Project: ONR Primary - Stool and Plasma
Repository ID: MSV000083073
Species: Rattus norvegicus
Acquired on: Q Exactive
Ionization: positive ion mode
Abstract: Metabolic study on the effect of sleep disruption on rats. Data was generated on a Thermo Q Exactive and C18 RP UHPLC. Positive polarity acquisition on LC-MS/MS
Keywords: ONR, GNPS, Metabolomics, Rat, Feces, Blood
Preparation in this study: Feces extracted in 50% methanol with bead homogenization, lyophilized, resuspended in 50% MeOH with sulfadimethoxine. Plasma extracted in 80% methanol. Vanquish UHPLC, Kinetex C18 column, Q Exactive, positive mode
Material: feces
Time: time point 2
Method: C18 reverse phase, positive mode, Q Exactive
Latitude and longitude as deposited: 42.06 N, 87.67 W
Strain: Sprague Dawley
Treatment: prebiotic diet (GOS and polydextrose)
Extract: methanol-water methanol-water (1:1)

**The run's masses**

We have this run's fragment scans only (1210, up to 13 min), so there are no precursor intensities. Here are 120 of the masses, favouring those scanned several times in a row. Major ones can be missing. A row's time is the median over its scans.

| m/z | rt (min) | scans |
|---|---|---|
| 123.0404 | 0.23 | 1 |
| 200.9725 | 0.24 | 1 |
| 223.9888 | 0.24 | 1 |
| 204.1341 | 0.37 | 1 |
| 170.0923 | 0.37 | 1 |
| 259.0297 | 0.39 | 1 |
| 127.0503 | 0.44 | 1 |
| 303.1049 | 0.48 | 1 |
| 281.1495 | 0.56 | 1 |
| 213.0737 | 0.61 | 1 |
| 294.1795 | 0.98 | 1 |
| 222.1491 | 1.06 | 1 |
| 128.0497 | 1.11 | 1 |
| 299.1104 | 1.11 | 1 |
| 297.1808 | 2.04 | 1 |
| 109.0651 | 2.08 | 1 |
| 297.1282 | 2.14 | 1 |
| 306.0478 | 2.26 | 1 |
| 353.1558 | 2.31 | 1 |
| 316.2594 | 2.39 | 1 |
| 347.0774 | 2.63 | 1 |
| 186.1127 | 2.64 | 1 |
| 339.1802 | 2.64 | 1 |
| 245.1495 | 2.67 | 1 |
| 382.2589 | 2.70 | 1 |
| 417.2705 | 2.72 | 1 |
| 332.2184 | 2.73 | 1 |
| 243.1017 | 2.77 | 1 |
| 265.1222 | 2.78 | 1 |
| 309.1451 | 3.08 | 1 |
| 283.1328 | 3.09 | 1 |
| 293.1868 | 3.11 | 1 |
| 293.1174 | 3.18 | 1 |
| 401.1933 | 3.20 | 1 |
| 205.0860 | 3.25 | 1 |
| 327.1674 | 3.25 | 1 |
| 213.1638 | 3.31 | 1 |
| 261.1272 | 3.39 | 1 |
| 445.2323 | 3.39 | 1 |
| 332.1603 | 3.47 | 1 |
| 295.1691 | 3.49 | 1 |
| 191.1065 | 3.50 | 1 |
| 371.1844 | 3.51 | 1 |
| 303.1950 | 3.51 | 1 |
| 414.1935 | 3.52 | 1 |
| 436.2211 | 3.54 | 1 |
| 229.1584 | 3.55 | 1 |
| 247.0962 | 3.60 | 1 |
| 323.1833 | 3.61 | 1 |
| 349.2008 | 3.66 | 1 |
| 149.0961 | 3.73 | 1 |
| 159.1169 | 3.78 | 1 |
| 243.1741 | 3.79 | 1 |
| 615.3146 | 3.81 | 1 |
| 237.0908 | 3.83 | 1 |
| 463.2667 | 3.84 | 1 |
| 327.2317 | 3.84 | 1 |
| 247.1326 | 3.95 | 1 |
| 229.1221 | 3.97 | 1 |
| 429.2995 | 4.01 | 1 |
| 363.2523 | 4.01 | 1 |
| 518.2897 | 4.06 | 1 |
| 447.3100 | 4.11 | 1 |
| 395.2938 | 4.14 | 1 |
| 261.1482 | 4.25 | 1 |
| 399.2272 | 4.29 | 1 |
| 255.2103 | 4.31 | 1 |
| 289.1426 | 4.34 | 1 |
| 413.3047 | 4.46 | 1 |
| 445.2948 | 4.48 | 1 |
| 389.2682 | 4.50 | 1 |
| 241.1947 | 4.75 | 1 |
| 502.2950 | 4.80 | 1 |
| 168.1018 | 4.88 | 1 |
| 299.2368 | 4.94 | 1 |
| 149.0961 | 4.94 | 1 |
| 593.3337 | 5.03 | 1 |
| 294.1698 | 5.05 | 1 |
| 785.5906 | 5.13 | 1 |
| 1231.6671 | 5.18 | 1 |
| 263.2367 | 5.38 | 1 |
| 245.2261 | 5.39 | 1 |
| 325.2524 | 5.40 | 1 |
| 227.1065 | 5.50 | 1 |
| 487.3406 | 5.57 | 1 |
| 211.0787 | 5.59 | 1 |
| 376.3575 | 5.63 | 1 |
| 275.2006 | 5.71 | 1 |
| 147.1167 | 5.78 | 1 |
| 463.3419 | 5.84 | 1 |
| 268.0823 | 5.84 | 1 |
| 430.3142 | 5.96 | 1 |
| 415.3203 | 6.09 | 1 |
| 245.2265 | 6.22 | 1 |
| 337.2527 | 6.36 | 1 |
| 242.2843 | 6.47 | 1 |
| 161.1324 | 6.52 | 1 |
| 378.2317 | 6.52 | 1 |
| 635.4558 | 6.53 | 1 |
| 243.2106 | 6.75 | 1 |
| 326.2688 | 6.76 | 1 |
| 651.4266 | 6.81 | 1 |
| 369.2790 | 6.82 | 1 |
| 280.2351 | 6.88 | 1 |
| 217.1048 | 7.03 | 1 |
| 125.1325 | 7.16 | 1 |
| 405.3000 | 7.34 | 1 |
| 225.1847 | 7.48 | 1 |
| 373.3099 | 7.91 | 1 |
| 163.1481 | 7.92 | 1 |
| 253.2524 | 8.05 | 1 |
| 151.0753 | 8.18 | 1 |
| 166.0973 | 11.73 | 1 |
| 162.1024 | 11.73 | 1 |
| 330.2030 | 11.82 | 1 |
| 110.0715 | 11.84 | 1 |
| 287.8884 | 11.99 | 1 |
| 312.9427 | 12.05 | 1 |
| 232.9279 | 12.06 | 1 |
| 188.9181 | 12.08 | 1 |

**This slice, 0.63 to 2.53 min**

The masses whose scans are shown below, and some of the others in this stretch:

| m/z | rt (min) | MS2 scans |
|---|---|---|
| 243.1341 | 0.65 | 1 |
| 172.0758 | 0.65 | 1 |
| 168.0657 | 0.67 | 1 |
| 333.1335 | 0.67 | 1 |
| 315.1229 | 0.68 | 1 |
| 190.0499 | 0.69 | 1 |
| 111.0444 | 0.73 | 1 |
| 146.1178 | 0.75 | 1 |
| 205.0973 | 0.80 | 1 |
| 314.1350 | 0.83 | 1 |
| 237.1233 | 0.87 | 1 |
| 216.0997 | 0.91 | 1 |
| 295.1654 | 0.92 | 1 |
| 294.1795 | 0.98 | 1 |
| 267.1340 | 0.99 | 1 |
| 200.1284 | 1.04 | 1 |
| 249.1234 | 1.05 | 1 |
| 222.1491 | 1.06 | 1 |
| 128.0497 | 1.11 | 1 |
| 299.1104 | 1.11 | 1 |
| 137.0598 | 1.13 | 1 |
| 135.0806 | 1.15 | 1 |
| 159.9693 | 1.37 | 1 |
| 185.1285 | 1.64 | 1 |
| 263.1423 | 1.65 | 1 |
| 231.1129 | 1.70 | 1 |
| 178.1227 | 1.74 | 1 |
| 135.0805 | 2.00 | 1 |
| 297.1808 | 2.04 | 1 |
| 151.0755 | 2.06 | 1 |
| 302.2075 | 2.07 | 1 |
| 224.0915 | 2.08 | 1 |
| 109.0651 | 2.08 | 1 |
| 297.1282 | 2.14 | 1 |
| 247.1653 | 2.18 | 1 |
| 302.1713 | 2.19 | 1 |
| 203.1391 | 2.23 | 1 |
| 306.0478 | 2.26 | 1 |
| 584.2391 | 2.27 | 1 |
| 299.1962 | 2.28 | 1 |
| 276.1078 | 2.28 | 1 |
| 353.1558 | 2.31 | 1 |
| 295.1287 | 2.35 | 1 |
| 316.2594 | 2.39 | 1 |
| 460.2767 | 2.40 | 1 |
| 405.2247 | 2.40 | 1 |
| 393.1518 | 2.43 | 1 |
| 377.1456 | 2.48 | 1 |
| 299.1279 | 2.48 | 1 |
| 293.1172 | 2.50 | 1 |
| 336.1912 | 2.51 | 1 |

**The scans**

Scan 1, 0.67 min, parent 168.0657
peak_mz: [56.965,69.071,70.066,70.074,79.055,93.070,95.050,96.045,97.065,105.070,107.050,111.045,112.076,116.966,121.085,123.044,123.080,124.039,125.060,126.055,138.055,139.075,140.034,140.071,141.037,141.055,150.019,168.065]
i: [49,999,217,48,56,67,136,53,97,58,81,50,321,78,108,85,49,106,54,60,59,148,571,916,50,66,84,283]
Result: The ion is C8H10NO3+.
Peaks: 69.071 C5H9+; 70.066 C4H8N+; 79.055 C6H7+; 93.070 C7H9+; 95.050 C6H7O+; 96.045 C5H6NO+; 97.065 C6H9O+; 107.050 C7H7O+; 111.045 C6H7O2+; 112.076 C6H10NO+; 123.044 C7H7O2+; 124.039 C6H6NO2+; 125.060 C7H9O2+; 126.055 C6H8NO2+; 138.055 C7H8NO2+; 140.034 C6H6NO3+; 140.071 C7H10NO2+; 141.055 C7H9O3+; 168.065 precursor

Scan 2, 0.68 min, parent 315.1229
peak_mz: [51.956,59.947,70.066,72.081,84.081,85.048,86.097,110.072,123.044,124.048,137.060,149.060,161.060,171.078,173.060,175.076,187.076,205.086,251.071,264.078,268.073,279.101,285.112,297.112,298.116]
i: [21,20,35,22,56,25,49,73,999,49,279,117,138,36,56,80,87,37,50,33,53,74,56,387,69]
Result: Likely formula C18H18O5 ([M+H]+, ion C18H19O5+).
Peaks: 123.044 C7H7O2+; 137.060 C8H9O2+; 149.060 C9H9O2+; 161.060 C10H9O2+; 173.060 C11H9O2+; 175.076 C11H11O2+; 187.076 C12H11O2+; 251.071 C16H11O3+; 279.101 C18H15O3+; 285.112 C17H17O4+; 297.112 C18H17O4+

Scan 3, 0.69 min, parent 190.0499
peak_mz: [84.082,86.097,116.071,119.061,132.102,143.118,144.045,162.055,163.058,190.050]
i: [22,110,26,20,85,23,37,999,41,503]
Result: Likely formula C10H7NO3 ([M+H]+, ion C10H8NO3+).
Peaks: 162.055 C9H8NO2+; 190.050 precursor

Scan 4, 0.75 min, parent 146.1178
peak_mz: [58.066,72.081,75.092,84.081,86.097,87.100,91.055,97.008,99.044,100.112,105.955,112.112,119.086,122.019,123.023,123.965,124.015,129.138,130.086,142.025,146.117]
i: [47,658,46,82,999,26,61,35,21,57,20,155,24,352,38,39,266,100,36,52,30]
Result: The ion is C7H16NO2+.
Peaks: 58.066 C3H8N+; 72.081 C4H10N+; 84.081 C5H10N+; 86.097 C5H12N+; 100.112 C6H14N+; 146.117 precursor

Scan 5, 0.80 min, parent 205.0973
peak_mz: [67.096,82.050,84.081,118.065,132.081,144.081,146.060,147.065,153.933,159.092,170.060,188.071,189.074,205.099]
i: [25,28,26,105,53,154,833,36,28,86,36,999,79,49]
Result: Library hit: Tryptophan; C11H12N2O2; [M+H]+; NC(Cc1c[nH]c2ccccc12)C(=O)O. Ambiguous: O=C(O)CNCc1c[nH]c2ccccc12 fits too.
Peaks: 118.065 C8H8N+; 132.081 C9H10N+; 144.081 C10H10N+; 146.060 C9H8NO+; 159.092 C10H11N2+; 170.060 C11H8NO+; 188.071 C11H10NO2+; 205.099 precursor

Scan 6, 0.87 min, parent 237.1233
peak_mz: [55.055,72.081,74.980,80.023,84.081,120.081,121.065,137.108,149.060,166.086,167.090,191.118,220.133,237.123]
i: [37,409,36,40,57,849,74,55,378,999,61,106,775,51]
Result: Likely formula C12H16N2O3 ([M+H]+, ion C12H17N2O3+).
Peaks: 72.081 C4H10N+; 84.081 C5H10N+; 120.081 C8H10N+; 121.065 C8H9O+; 137.108 C8H13N2+; 149.060 C9H9O2+; 166.086 C9H12NO2+; 191.118 C11H15N2O+; 237.123 precursor
Chance of each structure for C12H16N2O3 [M+H]+: Ala-phe, CC(N)C(=O)NC(Cc1ccccc1)C(=O)O: 0.16; beta-Ala-Phe, NCCC(=O)NC(Cc1ccccc1)C(=O)O: 0.10; 2-[[2-(methylamino)acetyl]amino]-3-phenylpropanoic acid, CNCC(=O)NC(Cc1ccccc1)C(=O)O (in silico): 0.03; not listed: 0.71

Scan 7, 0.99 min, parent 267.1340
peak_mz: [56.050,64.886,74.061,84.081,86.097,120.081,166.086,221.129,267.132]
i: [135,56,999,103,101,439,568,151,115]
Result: [M+H]+ of H-Thr-Phe-OH (C13H18N2O4); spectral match. CC(O)C(N)C(=O)NC(Cc1ccccc1)C(=O)O.
Peaks: 56.050 C3H6N+; 74.061 C3H8NO+; 84.081 C5H10N+; 86.097 C5H12N+; 120.081 C8H10N+ phenylalanine immonium; 166.086 C9H12NO2+; 221.129 C12H17N2O2+; 267.132 precursor

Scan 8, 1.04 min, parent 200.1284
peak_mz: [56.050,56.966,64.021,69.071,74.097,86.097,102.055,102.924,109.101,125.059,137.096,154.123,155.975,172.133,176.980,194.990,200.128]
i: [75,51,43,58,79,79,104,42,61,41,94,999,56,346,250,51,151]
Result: The ion is C10H18NO3+.
Peaks: 56.050 C3H6N+; 69.071 C5H9+; 74.097 C4H12N+; 86.097 C5H12N+; 102.055 C4H8NO2+; 109.101 C8H13+; 125.059 C7H9O2+; 137.096 C9H13O+; 154.123 C9H16NO+; 172.133 C9H18NO2+; 200.128 precursor

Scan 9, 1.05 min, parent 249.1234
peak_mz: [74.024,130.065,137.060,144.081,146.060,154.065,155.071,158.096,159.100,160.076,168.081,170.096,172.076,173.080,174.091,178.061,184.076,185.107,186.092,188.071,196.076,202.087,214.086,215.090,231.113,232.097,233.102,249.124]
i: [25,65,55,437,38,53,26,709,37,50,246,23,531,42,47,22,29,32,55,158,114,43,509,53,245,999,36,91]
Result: Likely formula C13H16N2O3 ([M+H]+, ion C13H17N2O3+).
Peaks: 130.065 C9H8N+; 137.060 C8H9O2+; 144.081 C10H10N+; 154.065 C11H8N+; 158.096 C11H12N+; 160.076 C10H10NO+; 168.081 C12H10N+; 172.076 C11H10NO+; 186.092 C12H12NO+; 188.071 C11H10NO2+; 196.076 C13H10NO+; 202.087 C12H12NO2+; 214.086 C13H12NO2+; 231.113 C13H15N2O2+; 232.097 C13H14NO3+; 249.124 precursor
Chance of each structure for C13H16N2O3 [M+H]+: 2-amino-3-[2-(2-hydroxyethyl)-1H-indol-3-yl]propanoic acid, NC(Cc1c(CCO)[nH]c2ccccc12)C(=O)O: 0.19; NC(CC12OCCC1Nc1ccccc12)C(=O)O: 0.03; NC(CC12CCOC1Nc1ccccc12)C(=O)O: 0.03; not listed: 0.75

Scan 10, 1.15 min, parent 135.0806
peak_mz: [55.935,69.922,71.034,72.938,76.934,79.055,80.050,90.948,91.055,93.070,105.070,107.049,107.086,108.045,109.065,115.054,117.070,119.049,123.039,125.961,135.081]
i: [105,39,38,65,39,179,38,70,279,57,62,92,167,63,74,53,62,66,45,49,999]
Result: The ion is C9H11O+.
Peaks: 79.055 C6H7+; 91.055 C7H7+; 93.070 C7H9+; 105.070 C8H9+; 107.049 C7H7O+; 107.086 C8H11+; 109.065 C7H9O+; 117.070 C9H9+; 119.049 C8H7O+; 135.081 precursor

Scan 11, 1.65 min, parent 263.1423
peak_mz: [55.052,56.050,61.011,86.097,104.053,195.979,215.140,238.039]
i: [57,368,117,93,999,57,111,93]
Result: Likely formula C11H22N2O3S ([M+H]+, ion C11H23N2O3S+). Class: Carboxylic acids and derivatives.
Peaks: 56.050 C3H6N+; 61.011 C2H5S+; 86.097 C5H12N+; 104.053 C4H10NS+; 215.140 C10H19N2O3+

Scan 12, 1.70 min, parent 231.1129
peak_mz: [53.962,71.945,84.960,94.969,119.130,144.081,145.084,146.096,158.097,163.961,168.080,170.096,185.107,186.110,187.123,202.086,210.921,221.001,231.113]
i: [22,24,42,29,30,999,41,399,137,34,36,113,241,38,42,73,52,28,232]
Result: Likely formula C13H14N2O2 ([M+H]+, ion C13H15N2O2+).
Peaks: 144.081 C10H10N+; 146.096 C10H12N+; 158.097 C11H12N+; 170.096 C12H12N+; 185.107 C12H13N2+; 187.123 C12H15N2+; 202.086 C12H12NO2+; 231.113 precursor

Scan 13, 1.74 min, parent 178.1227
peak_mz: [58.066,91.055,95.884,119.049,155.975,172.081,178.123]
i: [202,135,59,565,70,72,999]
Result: The ion is C11H16NO+.
Peaks: 58.066 C3H8N+; 91.055 C7H7+; 119.049 C8H7O+; 178.123 precursor
Chance of each structure for C11H16NO [M]+: (3-formylphenyl)methyl-trimethylazanium, C[N+](C)(C)Cc1cccc(C=O)c1: 0.34; (2-formylphenyl)methyl-trimethylazanium, C[N+](C)(C)Cc1ccccc1C=O: 0.27; trimethyl(phenacyl)azanium, C[N+](C)(C)CC(=O)c1ccccc1: 0.16; (4-formylphenyl)methyl-trimethylazanium, C[N+](C)(C)Cc1ccc(C=O)cc1: 0.04; not listed: 0.19

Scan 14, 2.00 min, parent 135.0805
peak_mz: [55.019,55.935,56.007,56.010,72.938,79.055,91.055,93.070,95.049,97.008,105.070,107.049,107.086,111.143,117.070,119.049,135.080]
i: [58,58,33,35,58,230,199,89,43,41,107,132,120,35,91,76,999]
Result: The ion is C9H11O+.
Peaks: 55.019 C3H3O+; 79.055 C6H7+; 91.055 C7H7+; 93.070 C7H9+; 95.049 C6H7O+; 105.070 C8H9+; 107.049 C7H7O+; 107.086 C8H11+; 117.070 C9H9+; 119.049 C8H7O+; 135.080 precursor
Chance of each structure for C9H12O2 [M+H-H2O]+: 3a-hydroxy-5,6,7,7a-tetrahydro-4H-inden-1-one, O=C1C=CC2(O)CCCCC12: 0.05; 7-hydroxy-3a,4,5,6,7,7a-hexahydroinden-1-one, O=C1C=CC2CCCC(O)C12: 0.03; 3-(cyclohexen-1-yl)prop-2-enoic acid, O=C(O)C=CC1=CCCCC1: 0.03; not listed: 0.89

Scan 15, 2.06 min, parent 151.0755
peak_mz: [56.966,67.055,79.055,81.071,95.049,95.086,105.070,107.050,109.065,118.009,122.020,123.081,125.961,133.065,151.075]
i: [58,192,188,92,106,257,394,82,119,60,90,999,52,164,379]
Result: The ion is C9H11O2+.
Peaks: 67.055 C5H7+; 79.055 C6H7+; 81.071 C6H9+; 95.049 C6H7O+; 95.086 C7H11+; 105.070 C8H9+; 107.050 C7H7O+; 109.065 C7H9O+; 123.081 C8H11O+; 133.065 C9H9O+; 151.075 precursor
Chance of each structure for C9H12O3 [M+H-H2O]+: 4-(cyclopenten-1-yl)-4-oxobutanoic acid, O=C(O)CCC(=O)C1=CCCC1: 0.12; 3-(4-oxocyclohex-2-en-1-yl)propanoic acid, O=C(O)CCC1C=CC(=O)CC1: 0.08; not listed: 0.80

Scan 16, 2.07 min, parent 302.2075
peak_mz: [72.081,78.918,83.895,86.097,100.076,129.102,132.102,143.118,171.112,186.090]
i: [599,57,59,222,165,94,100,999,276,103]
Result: Likely formula C14H27N3O4 ([M+H]+, ion C14H28N3O4+).
Peaks: 72.081 C4H10N+; 86.097 C5H12N+; 100.076 C5H10NO+; 129.102 C6H13N2O+; 132.102 C6H14NO2+; 143.118 C7H15N2O+; 171.112 C8H15N2O2+
Chance of each structure for C14H27N3O4 [M+H]+: Ala-Val-Ile, CCC(C)C(NC(=O)C(NC(=O)C(C)N)C(C)C)C(=O)O: 0.17; Ala-Val-Leu, CC(C)CC(NC(=O)C(NC(=O)C(C)N)C(C)C)C(=O)O: 0.12; not listed: 0.71

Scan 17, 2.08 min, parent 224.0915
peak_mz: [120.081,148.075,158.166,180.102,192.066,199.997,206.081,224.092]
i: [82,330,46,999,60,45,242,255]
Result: Likely formula C11H13NO4 ([M+H]+, ion C11H14NO4+).
Peaks: 120.081 C8H10N+; 148.075 C9H10NO+; 180.102 C10H14NO2+; 192.066 C10H10NO3+; 206.081 C11H12NO3+; 224.092 precursor

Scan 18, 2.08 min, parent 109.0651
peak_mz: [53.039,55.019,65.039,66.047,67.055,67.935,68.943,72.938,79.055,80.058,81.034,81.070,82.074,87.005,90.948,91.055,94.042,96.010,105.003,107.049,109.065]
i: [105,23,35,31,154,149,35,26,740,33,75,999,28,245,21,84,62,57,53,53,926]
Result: The ion is C7H9O+.
Peaks: 53.039 C4H5+; 67.055 C5H7+; 79.055 C6H7+; 81.034 C5H5O+; 81.070 C6H9+; 91.055 C7H7+; 109.065 precursor
Chance of each structure for C7H8O [M+H]+: Benzyl alcohol, OCc1ccccc1: 0.07; 2-propenylfuran, CC=Cc1ccco1: 0.04; not listed: 0.89

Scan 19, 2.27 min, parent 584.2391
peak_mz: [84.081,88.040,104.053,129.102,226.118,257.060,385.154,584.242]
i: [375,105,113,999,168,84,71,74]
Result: By mass alone: 129.102 C6H13N2O+, 88.040 C3H6NO2+, 84.081 C5H10N+. Formula: undetermined. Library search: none.

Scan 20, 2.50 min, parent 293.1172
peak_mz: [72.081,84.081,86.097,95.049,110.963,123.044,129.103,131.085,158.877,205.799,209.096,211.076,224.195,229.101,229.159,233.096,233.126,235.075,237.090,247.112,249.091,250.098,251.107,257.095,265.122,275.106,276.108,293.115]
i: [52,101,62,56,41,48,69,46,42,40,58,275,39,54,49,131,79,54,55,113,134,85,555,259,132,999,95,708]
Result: Mass differences fit CO to 265.122, C2H2O to 251.107, CH2O2 to 247.112, C2H4O2 to 233.096. By mass alone: 129.103 C6H13N2O+, 95.049 C6H7O+, 86.097 C5H12N+, 84.081 C5H10N+, 72.081 C4H10N+. Formula: undetermined. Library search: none.

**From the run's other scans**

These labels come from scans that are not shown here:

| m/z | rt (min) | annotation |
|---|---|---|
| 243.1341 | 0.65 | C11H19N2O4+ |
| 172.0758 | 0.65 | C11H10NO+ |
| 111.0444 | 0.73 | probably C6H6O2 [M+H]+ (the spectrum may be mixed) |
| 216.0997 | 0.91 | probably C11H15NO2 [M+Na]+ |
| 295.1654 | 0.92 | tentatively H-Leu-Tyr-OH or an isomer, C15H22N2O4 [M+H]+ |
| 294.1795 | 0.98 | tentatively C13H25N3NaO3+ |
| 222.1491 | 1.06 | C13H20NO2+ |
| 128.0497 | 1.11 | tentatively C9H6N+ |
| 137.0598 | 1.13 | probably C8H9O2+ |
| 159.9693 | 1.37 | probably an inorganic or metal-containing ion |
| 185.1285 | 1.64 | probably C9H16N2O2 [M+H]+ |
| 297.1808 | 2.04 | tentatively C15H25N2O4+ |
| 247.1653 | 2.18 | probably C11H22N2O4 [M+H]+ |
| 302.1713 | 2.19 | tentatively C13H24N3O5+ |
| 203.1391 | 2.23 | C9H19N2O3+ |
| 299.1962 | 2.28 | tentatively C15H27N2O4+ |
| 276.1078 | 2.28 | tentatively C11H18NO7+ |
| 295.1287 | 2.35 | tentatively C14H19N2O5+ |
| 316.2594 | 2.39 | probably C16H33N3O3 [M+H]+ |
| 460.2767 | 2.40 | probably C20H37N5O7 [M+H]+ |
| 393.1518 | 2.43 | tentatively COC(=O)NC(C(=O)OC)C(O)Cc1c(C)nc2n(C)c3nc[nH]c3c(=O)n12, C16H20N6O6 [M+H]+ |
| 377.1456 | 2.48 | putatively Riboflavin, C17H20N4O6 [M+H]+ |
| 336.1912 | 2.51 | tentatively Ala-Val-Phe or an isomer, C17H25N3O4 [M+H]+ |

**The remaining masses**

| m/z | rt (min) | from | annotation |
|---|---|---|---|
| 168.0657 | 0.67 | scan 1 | C8H10NO3+ |
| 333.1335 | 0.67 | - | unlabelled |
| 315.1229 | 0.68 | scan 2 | probably C18H18O5 [M+H]+ |
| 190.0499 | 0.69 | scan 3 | probably C10H7NO3 [M+H]+ |
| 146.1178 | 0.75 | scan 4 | C7H16NO2+ |
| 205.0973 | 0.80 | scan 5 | putatively Tryptophan or an isomer, C11H12N2O2 [M+H]+ |
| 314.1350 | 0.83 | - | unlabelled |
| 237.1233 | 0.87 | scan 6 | probably C12H16N2O3 [M+H]+ |
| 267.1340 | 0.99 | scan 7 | putatively H-Thr-Phe-OH, C13H18N2O4 [M+H]+ |
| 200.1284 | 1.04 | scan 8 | C10H18NO3+ |
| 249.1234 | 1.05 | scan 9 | probably C13H16N2O3 [M+H]+ |
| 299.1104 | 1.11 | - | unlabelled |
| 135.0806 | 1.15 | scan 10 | C9H11O+ |
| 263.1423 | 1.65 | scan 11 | probably C11H22N2O3S [M+H]+ |
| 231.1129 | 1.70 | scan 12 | probably C13H14N2O2 [M+H]+ |
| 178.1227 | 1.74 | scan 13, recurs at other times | C11H16NO+ (perhaps background, or a peak's tail) |
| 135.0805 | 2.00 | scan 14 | C9H11O+ |
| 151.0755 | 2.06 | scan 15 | C9H11O2+ |
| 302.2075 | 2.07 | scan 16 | probably C14H27N3O4 [M+H]+ |
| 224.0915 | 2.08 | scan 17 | probably C11H13NO4 [M+H]+ |
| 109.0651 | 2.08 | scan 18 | C7H9O+ |
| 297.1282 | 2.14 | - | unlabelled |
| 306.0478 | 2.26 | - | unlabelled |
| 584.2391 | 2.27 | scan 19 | unlabelled |
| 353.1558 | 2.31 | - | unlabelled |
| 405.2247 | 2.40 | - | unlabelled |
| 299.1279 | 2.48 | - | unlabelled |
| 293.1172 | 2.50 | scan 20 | unlabelled |